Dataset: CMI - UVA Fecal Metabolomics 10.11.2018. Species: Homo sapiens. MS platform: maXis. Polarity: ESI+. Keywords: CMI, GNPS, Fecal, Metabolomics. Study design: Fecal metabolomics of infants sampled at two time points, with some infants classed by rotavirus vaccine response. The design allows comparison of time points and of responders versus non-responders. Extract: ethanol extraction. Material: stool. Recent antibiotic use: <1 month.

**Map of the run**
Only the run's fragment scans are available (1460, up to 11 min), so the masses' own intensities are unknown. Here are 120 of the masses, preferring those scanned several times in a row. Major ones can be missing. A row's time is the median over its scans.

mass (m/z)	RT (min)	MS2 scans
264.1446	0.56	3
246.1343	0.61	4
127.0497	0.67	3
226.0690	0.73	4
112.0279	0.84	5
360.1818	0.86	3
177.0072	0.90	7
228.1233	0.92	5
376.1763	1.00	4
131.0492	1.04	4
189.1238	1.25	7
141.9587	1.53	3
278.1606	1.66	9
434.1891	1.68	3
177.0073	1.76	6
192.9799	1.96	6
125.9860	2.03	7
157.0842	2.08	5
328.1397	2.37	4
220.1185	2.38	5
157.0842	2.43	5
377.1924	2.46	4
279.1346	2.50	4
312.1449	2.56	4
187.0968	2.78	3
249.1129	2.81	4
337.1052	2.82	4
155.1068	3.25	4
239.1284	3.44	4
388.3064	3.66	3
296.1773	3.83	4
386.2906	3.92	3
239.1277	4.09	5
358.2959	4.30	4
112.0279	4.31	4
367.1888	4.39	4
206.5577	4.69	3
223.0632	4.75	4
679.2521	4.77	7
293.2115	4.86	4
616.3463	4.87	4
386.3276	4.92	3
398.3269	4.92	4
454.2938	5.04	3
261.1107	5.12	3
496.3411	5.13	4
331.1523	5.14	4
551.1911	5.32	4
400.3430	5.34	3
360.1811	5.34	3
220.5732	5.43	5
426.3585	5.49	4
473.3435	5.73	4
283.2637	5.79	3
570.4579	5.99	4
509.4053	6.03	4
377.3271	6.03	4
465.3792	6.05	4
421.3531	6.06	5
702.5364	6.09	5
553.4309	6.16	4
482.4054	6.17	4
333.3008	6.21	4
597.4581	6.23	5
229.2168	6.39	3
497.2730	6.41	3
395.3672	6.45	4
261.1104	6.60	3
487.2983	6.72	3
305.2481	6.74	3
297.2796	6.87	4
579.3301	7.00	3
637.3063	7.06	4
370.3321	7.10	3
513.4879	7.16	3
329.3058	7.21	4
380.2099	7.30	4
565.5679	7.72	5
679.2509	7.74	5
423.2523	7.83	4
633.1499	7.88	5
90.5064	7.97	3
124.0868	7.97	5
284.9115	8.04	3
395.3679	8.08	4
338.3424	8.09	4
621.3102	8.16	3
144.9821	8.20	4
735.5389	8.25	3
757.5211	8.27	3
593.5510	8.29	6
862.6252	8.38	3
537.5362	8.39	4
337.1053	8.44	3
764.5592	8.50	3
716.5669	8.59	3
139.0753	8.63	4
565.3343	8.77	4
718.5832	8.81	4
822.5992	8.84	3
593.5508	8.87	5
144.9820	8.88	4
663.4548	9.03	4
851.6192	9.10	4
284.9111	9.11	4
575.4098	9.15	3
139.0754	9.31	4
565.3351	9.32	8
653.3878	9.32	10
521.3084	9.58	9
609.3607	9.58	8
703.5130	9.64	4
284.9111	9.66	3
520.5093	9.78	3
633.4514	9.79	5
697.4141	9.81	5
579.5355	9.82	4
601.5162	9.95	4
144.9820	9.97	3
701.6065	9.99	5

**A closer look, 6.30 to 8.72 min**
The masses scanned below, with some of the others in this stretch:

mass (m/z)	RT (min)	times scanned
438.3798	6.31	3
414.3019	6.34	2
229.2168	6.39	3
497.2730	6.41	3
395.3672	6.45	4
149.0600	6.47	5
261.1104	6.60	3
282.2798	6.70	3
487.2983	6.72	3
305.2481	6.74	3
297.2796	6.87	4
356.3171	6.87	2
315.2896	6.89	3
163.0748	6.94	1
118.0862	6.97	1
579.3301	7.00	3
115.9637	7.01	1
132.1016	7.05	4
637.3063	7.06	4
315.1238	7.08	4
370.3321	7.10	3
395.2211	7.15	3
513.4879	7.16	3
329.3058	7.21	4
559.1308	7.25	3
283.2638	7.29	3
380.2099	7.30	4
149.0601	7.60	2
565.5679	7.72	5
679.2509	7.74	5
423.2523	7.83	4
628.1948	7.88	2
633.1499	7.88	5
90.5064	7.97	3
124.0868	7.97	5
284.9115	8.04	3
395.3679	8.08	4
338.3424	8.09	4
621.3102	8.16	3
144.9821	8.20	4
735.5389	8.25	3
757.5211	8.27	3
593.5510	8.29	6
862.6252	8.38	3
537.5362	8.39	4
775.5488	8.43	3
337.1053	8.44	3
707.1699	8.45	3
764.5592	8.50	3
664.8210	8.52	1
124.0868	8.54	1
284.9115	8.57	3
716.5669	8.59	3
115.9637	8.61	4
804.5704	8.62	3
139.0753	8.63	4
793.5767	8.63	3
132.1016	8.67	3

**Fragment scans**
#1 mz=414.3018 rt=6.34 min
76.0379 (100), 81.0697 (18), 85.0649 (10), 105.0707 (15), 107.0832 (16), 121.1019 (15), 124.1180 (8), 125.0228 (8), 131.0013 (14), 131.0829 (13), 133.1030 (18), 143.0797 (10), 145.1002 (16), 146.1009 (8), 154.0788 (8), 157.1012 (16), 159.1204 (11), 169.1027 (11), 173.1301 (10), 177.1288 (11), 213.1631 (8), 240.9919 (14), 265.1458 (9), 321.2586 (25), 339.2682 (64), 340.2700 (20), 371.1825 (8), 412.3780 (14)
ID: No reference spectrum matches. Formula: undetermined. Precursor loses C2H5NO2 to 339.2682. Small ions: 157.1012 C12H13+, 125.0228 C6H5O3+, 85.0649 C5H9O+, 81.0697 C6H9+.

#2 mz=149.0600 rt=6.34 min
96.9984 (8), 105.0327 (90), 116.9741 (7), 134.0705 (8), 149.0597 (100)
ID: Ion C9H9O2+, likely [M+H]+ of C9H8O2; structure open. Estimated probability 0.98.
Possible structures for C9H8O2 [M+H]+ (probability): 0.48 Cinnamic acid, O=C(O)C=Cc1ccccc1; 0.10 Vinyl benzoate, C=COC(=O)c1ccccc1; 0.42 other
Peak assignments: 105.0327 C7H5O+ (C2H4O lost); 149.0597 C9H9O2+ (precursor)

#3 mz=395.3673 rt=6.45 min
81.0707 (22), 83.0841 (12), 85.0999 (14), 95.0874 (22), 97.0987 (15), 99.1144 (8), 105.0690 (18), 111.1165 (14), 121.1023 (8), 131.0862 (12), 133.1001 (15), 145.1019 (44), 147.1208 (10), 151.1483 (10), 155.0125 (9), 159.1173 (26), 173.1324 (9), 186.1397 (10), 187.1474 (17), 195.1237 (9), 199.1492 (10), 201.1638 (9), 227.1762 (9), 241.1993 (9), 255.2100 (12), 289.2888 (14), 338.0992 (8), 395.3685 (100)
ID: The ion is C29H47+. Estimated probability 0.93. Likely class: Steroids and steroid derivatives.
Peak assignments: 81.0707 C6H9+; 105.0690 C8H9+; 111.1165 C8H15+; 131.0862 C10H11+; 133.1001 C10H13+; 145.1019 C11H13+; 151.1483 C11H19+; 159.1173 C12H15+; 173.1324 C13H17+; 186.1397 C14H18+•; 187.1474 C14H19+; 201.1638 C15H21+; 255.2100 C19H27+; 289.2888 C21H37+; 395.3685 C29H47+ (precursor)

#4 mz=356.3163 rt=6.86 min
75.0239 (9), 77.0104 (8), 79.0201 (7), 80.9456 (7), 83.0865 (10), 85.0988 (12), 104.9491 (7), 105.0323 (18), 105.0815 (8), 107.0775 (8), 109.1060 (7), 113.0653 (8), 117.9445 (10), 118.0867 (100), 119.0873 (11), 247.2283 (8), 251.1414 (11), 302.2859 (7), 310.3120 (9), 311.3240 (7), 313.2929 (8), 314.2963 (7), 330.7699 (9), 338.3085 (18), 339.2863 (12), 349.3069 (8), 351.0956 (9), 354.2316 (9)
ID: The ion is C21H42NO3+. Estimated probability 1.00.
Peak assignments: 118.0867 C5H12NO2+

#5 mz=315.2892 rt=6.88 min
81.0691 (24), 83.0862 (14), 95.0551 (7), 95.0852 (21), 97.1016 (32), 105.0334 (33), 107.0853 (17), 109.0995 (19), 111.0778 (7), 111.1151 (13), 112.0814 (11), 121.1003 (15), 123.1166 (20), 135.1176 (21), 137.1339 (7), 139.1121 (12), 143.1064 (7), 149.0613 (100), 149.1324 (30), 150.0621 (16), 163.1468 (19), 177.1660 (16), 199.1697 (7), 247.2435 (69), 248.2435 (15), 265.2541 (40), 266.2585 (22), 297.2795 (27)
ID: The ion is C19H39O3+. Another ion of the same compound would help confirm this.

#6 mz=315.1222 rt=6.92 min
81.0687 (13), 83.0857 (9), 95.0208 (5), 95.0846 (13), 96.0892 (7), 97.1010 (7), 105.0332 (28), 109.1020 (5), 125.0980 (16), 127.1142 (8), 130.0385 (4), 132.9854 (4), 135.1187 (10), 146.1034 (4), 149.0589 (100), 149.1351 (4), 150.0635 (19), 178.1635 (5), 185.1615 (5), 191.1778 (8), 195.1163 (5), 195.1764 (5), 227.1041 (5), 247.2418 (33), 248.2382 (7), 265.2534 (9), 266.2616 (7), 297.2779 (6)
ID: [M+H]+ of C18H18O5, probably Diethylene glycol dibenzoate, O=C(OCCOCCOC(=O)c1ccccc1)c1ccccc1. This scan alone may not settle the call. Estimated probability 0.73.
Possible structures for C18H18O5 [M+H]+ (probability): 0.73 Diethylene glycol dibenzoate, O=C(OCCOCCOC(=O)c1ccccc1)c1ccccc1; 0.27 other
Peak assignments: 83.0857 C6H11+; 95.0846 C7H11+; 97.1010 C7H13+; 105.0332 C7H5O+ benzoyl; 109.1020 C8H13+; 149.0589 C9H9O2+ (*CCOC(=O)c1ccccc1); 195.1163 C15H15+

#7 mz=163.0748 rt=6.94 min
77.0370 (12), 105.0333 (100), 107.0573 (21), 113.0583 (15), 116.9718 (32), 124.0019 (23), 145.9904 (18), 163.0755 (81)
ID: Tentative composition C10H11O2+. This scan alone may not settle the call.

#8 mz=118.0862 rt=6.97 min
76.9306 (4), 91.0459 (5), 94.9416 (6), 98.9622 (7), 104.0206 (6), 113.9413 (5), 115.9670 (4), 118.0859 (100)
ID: Tentative composition C5H12NO2+.

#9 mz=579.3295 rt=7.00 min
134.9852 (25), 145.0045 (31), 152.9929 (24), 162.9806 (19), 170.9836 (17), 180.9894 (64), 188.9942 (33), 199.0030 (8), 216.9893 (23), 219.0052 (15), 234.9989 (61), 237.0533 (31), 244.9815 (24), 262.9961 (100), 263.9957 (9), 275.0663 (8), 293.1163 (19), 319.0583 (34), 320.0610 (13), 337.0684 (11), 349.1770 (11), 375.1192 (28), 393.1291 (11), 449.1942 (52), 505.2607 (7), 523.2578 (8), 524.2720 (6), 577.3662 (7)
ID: Tentative composition C28H52O10P+.

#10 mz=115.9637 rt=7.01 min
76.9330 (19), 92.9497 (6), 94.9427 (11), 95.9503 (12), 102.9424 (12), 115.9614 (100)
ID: Reads as inorganic or metal-containing ion. Estimated probability 0.80.

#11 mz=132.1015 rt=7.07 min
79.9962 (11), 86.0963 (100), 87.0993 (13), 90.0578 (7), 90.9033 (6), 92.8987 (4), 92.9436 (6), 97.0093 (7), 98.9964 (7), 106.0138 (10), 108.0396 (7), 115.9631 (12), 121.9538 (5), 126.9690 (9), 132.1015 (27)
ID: Ion C6H14NO2+, likely [M+H]+ of C6H13NO2; structure open. Estimated probability 0.77. Likely class: Carboxylic acids and derivatives. This scan alone may not settle the call.
Possible structures for C6H13NO2 [M+H]+ (probability): 0.09 Isoleucine, CCC(C)C(N)C(=O)O; 0.03 Leucine, CC(C)CC(N)C(=O)O; 0.88 other
Peak assignments: 86.0963 C5H12N+ (CH2O2 lost); 132.1015 C6H14NO2+ (precursor)

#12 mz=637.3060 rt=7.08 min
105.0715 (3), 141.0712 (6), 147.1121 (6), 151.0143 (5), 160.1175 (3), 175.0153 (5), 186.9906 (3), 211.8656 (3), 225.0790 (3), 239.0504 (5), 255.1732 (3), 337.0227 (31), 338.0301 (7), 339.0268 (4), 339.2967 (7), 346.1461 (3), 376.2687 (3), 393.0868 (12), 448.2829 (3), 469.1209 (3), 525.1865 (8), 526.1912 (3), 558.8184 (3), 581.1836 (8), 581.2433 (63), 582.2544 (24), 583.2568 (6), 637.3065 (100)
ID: Tentatively CC(C)(C)c1ccc(OP2(=O)OCC3(CO2)COP(=O)(Oc2ccc(C(C)(C)C)cc2C(C)(C)C)OC3)c(C(C)(C)C)c1 (C33H50O8P2, [M+H]+). This scan alone may not settle the call. Estimated probability 0.60.
Possible structures for C33H50O8P2 [M+H]+ (probability): 0.60 CC(C)(C)c1ccc(OP2(=O)OCC3(CO2)COP(=O)(Oc2ccc(C(C)(C)C)cc2C(C)(C)C)OC3)c(C(C)(C)C)c1; 0.40 other
Peak assignments: 175.0153 C6H8O4P+; 255.1732 C18H23O+; 337.0227 C11H15O8P2+; 338.0301 C11H16O8P2+•; 393.0868 C15H23O8P2+; 581.2433 C29H43O8P2+ (C4H8 lost); 637.3065 C33H51O8P2+ (precursor)

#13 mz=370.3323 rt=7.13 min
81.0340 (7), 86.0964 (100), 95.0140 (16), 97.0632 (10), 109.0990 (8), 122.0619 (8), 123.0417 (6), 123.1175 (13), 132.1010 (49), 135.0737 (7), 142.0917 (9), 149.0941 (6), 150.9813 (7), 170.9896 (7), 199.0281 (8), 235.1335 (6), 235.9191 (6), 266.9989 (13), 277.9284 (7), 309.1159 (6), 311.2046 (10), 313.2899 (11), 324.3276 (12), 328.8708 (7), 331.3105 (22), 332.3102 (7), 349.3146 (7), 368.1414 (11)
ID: The ion is C22H44NO3+. Estimated probability 1.00.
Peak assignments: 81.0340 C5H5O+; 86.0964 C5H12N+; 123.1175 C9H15+; 132.1010 C6H14NO2+

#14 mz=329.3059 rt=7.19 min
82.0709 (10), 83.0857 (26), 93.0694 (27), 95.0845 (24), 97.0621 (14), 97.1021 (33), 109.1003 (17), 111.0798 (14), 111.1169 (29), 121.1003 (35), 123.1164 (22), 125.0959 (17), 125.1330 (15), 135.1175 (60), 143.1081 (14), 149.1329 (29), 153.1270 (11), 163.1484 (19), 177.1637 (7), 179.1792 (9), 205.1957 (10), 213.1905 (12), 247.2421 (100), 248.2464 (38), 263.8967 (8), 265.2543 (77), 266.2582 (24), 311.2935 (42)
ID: Ion C20H41O3+, likely [M+H]+ of C20H40O3; structure open. Estimated probability 0.94. Likely class: Fatty Acyls.
Possible structures for C20H40O3 [M+H]+ (probability): 0.09 ethyl 12-hydroxyoctadecanoate, CCCCCCC(O)CCCCCCCCCCC(=O)OCC; 0.07 ethyl 10-hydroxyoctadecanoate, CCCCCCCCC(O)CCCCCCCCC(=O)OCC; 0.06 ethyl 9-hydroxyoctadecanoate, CCCCCCCCCC(O)CCCCCCCC(=O)OCC; 0.78 other
Peak assignments: 83.0857 C6H11+; 93.0694 C7H9+; 95.0845 C7H11+; 97.1021 C7H13+; 109.1003 C8H13+; 111.0798 C7H11O+; 111.1169 C8H15+; 121.1003 C9H13+; 123.1164 C9H15+; 125.0959 C8H13O+; 125.1330 C9H17+; 135.1175 C10H15+; 149.1329 C11H17+; 153.1270 C10H17O+; 163.1484 C12H19+; 177.1637 C13H21+; 179.1792 C13H23+; 247.2421 C18H31+; 311.2935 C20H39O2+ (H2O lost)

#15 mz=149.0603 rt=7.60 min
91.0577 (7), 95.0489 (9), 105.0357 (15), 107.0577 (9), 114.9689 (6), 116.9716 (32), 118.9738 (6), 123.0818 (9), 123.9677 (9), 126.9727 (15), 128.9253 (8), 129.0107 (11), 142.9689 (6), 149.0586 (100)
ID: The ion is C9H9O2+. This scan alone may not settle the call.

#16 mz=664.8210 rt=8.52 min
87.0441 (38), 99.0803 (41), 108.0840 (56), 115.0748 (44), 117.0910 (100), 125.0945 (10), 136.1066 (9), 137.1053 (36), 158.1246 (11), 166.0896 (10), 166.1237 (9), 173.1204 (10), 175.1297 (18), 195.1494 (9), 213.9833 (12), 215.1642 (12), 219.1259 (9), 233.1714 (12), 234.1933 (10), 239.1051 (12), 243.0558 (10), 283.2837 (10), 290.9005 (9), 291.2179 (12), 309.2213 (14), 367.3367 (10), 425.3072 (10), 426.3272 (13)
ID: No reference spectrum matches. Formula: undetermined. Small ions: 117.0910 C6H13O2+, 99.0803 C6H11O+, 87.0441 C4H7O2+.

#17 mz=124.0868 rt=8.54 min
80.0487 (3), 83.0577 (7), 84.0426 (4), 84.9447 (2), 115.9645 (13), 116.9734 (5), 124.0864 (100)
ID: Tentative composition C6H10N3+.

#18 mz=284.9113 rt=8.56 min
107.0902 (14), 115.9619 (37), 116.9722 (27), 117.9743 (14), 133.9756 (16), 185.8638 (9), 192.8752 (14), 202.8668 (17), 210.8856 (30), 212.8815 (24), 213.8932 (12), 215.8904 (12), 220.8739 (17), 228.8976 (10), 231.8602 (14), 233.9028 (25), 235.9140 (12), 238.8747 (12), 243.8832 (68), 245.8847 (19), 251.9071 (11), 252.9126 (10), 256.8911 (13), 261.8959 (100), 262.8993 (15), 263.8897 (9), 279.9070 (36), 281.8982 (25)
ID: Reads as inorganic or metal-containing ion. Estimated probability 0.65.

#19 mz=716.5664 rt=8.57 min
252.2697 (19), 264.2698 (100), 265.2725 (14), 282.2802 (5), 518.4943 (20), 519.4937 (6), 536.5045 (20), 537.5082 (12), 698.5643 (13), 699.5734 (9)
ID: The ion is C40H78NO9+. This scan alone may not settle the call.

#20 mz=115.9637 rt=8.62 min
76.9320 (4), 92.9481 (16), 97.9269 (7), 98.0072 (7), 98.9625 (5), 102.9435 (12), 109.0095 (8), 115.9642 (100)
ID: Reads as inorganic or metal-containing ion. Estimated probability 0.65.

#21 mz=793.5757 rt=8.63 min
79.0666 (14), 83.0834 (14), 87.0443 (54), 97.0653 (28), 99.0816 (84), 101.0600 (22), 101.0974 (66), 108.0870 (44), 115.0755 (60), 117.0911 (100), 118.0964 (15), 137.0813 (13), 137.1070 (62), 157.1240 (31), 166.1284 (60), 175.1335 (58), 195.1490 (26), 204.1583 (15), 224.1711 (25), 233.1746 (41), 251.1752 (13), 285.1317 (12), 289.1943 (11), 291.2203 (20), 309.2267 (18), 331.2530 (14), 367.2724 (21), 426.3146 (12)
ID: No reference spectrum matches. Formula: undetermined. Small ions: 137.1070 C8H13N2+, 117.0911 C6H13O2+, 115.0755 C6H11O2+, 101.0600 C5H9O2+, 87.0443 C4H7O2+.

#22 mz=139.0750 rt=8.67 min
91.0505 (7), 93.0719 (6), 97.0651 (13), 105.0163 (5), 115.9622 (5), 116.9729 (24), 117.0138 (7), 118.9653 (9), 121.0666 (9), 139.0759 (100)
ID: The ion is C8H11O2+. This scan alone may not settle the call.

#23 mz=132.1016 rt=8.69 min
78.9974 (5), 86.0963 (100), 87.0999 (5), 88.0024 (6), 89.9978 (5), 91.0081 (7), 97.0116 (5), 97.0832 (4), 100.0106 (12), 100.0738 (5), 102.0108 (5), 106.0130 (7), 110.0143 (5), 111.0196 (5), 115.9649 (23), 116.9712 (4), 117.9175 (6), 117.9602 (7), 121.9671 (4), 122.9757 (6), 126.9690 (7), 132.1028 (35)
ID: Ion C6H14NO2+, likely [M+H]+ of C6H13NO2; structure open. Estimated probability 0.81. Likely class: Carboxylic acids and derivatives. This scan alone may not settle the call.
Possible structures for C6H13NO2 [M+H]+ (probability): 0.07 Leucine, CC(C)CC(N)C(=O)O; 0.05 Isoleucine, CCC(C)C(N)C(=O)O; 0.03 butylaminomethyl formate, CCCCNCOC=O; 0.85 other
Peak assignments: 86.0963 C5H12N+ (CH2O2 lost); 132.1028 C6H14NO2+ (precursor)

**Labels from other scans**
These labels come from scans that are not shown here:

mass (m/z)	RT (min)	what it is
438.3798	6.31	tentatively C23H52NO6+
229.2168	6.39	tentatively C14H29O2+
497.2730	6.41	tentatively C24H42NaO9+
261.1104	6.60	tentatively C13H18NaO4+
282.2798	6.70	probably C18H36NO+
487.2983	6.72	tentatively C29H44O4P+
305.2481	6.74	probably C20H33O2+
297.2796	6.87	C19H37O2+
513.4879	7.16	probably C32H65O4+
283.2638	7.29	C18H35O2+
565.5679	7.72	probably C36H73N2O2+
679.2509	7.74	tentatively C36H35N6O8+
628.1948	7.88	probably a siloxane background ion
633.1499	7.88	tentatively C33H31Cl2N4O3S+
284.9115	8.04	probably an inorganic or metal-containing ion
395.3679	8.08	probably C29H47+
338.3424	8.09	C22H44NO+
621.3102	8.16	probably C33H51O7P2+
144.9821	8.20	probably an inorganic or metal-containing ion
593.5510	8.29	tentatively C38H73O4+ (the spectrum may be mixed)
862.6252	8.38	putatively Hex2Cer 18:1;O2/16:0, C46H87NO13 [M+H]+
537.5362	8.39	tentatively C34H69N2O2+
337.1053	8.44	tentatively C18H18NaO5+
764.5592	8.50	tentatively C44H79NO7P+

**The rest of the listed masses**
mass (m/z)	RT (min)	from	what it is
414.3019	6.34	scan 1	no label
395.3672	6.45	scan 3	C29H47+
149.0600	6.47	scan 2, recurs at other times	probably C9H8O2 [M+H]+ (perhaps background, or a peak's tail)
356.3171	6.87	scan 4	C21H42NO3+
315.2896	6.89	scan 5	probably C19H39O3+
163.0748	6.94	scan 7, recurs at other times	tentatively C10H11O2+ (perhaps background, or a peak's tail)
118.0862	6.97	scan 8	tentatively C5H12NO2+
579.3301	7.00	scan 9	tentatively C28H52O10P+
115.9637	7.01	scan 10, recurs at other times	probably an inorganic or metal-containing ion (perhaps background, or a peak's tail)
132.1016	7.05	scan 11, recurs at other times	probably C6H13NO2 [M+H]+ (perhaps background, or a peak's tail)
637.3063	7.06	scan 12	tentatively CC(C)(C)c1ccc(OP2(=O)OCC3(CO2)COP(=O)(Oc2ccc(C(C)(C)C)cc2C(C)(C)C)OC3)c(C(C)(C)C)c1, C33H50O8P2 [M+H]+, usually a lab contaminant
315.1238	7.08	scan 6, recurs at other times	likely Diethylene glycol dibenzoate, C18H18O5 [M+H]+, usually a lab contaminant (perhaps background, or a peak's tail)
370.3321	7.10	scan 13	C22H44NO3+
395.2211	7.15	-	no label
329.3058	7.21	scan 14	probably C20H40O3 [M+H]+
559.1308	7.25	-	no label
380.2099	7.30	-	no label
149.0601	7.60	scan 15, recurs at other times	probably C9H9O2+ (perhaps background, or a peak's tail)
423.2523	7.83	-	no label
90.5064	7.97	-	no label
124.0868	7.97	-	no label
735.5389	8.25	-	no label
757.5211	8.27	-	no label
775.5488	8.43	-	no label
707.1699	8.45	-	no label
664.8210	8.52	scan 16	no label
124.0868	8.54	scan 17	tentatively C6H10N3+
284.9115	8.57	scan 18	probably an inorganic or metal-containing ion
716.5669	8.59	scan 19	probably C40H78NO9+
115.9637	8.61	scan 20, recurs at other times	probably an inorganic or metal-containing ion (perhaps background, or a peak's tail)
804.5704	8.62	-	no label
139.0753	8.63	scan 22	probably C8H11O2+
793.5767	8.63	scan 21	no label
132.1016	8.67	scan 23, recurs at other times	probably C6H13NO2 [M+H]+ (perhaps background, or a peak's tail)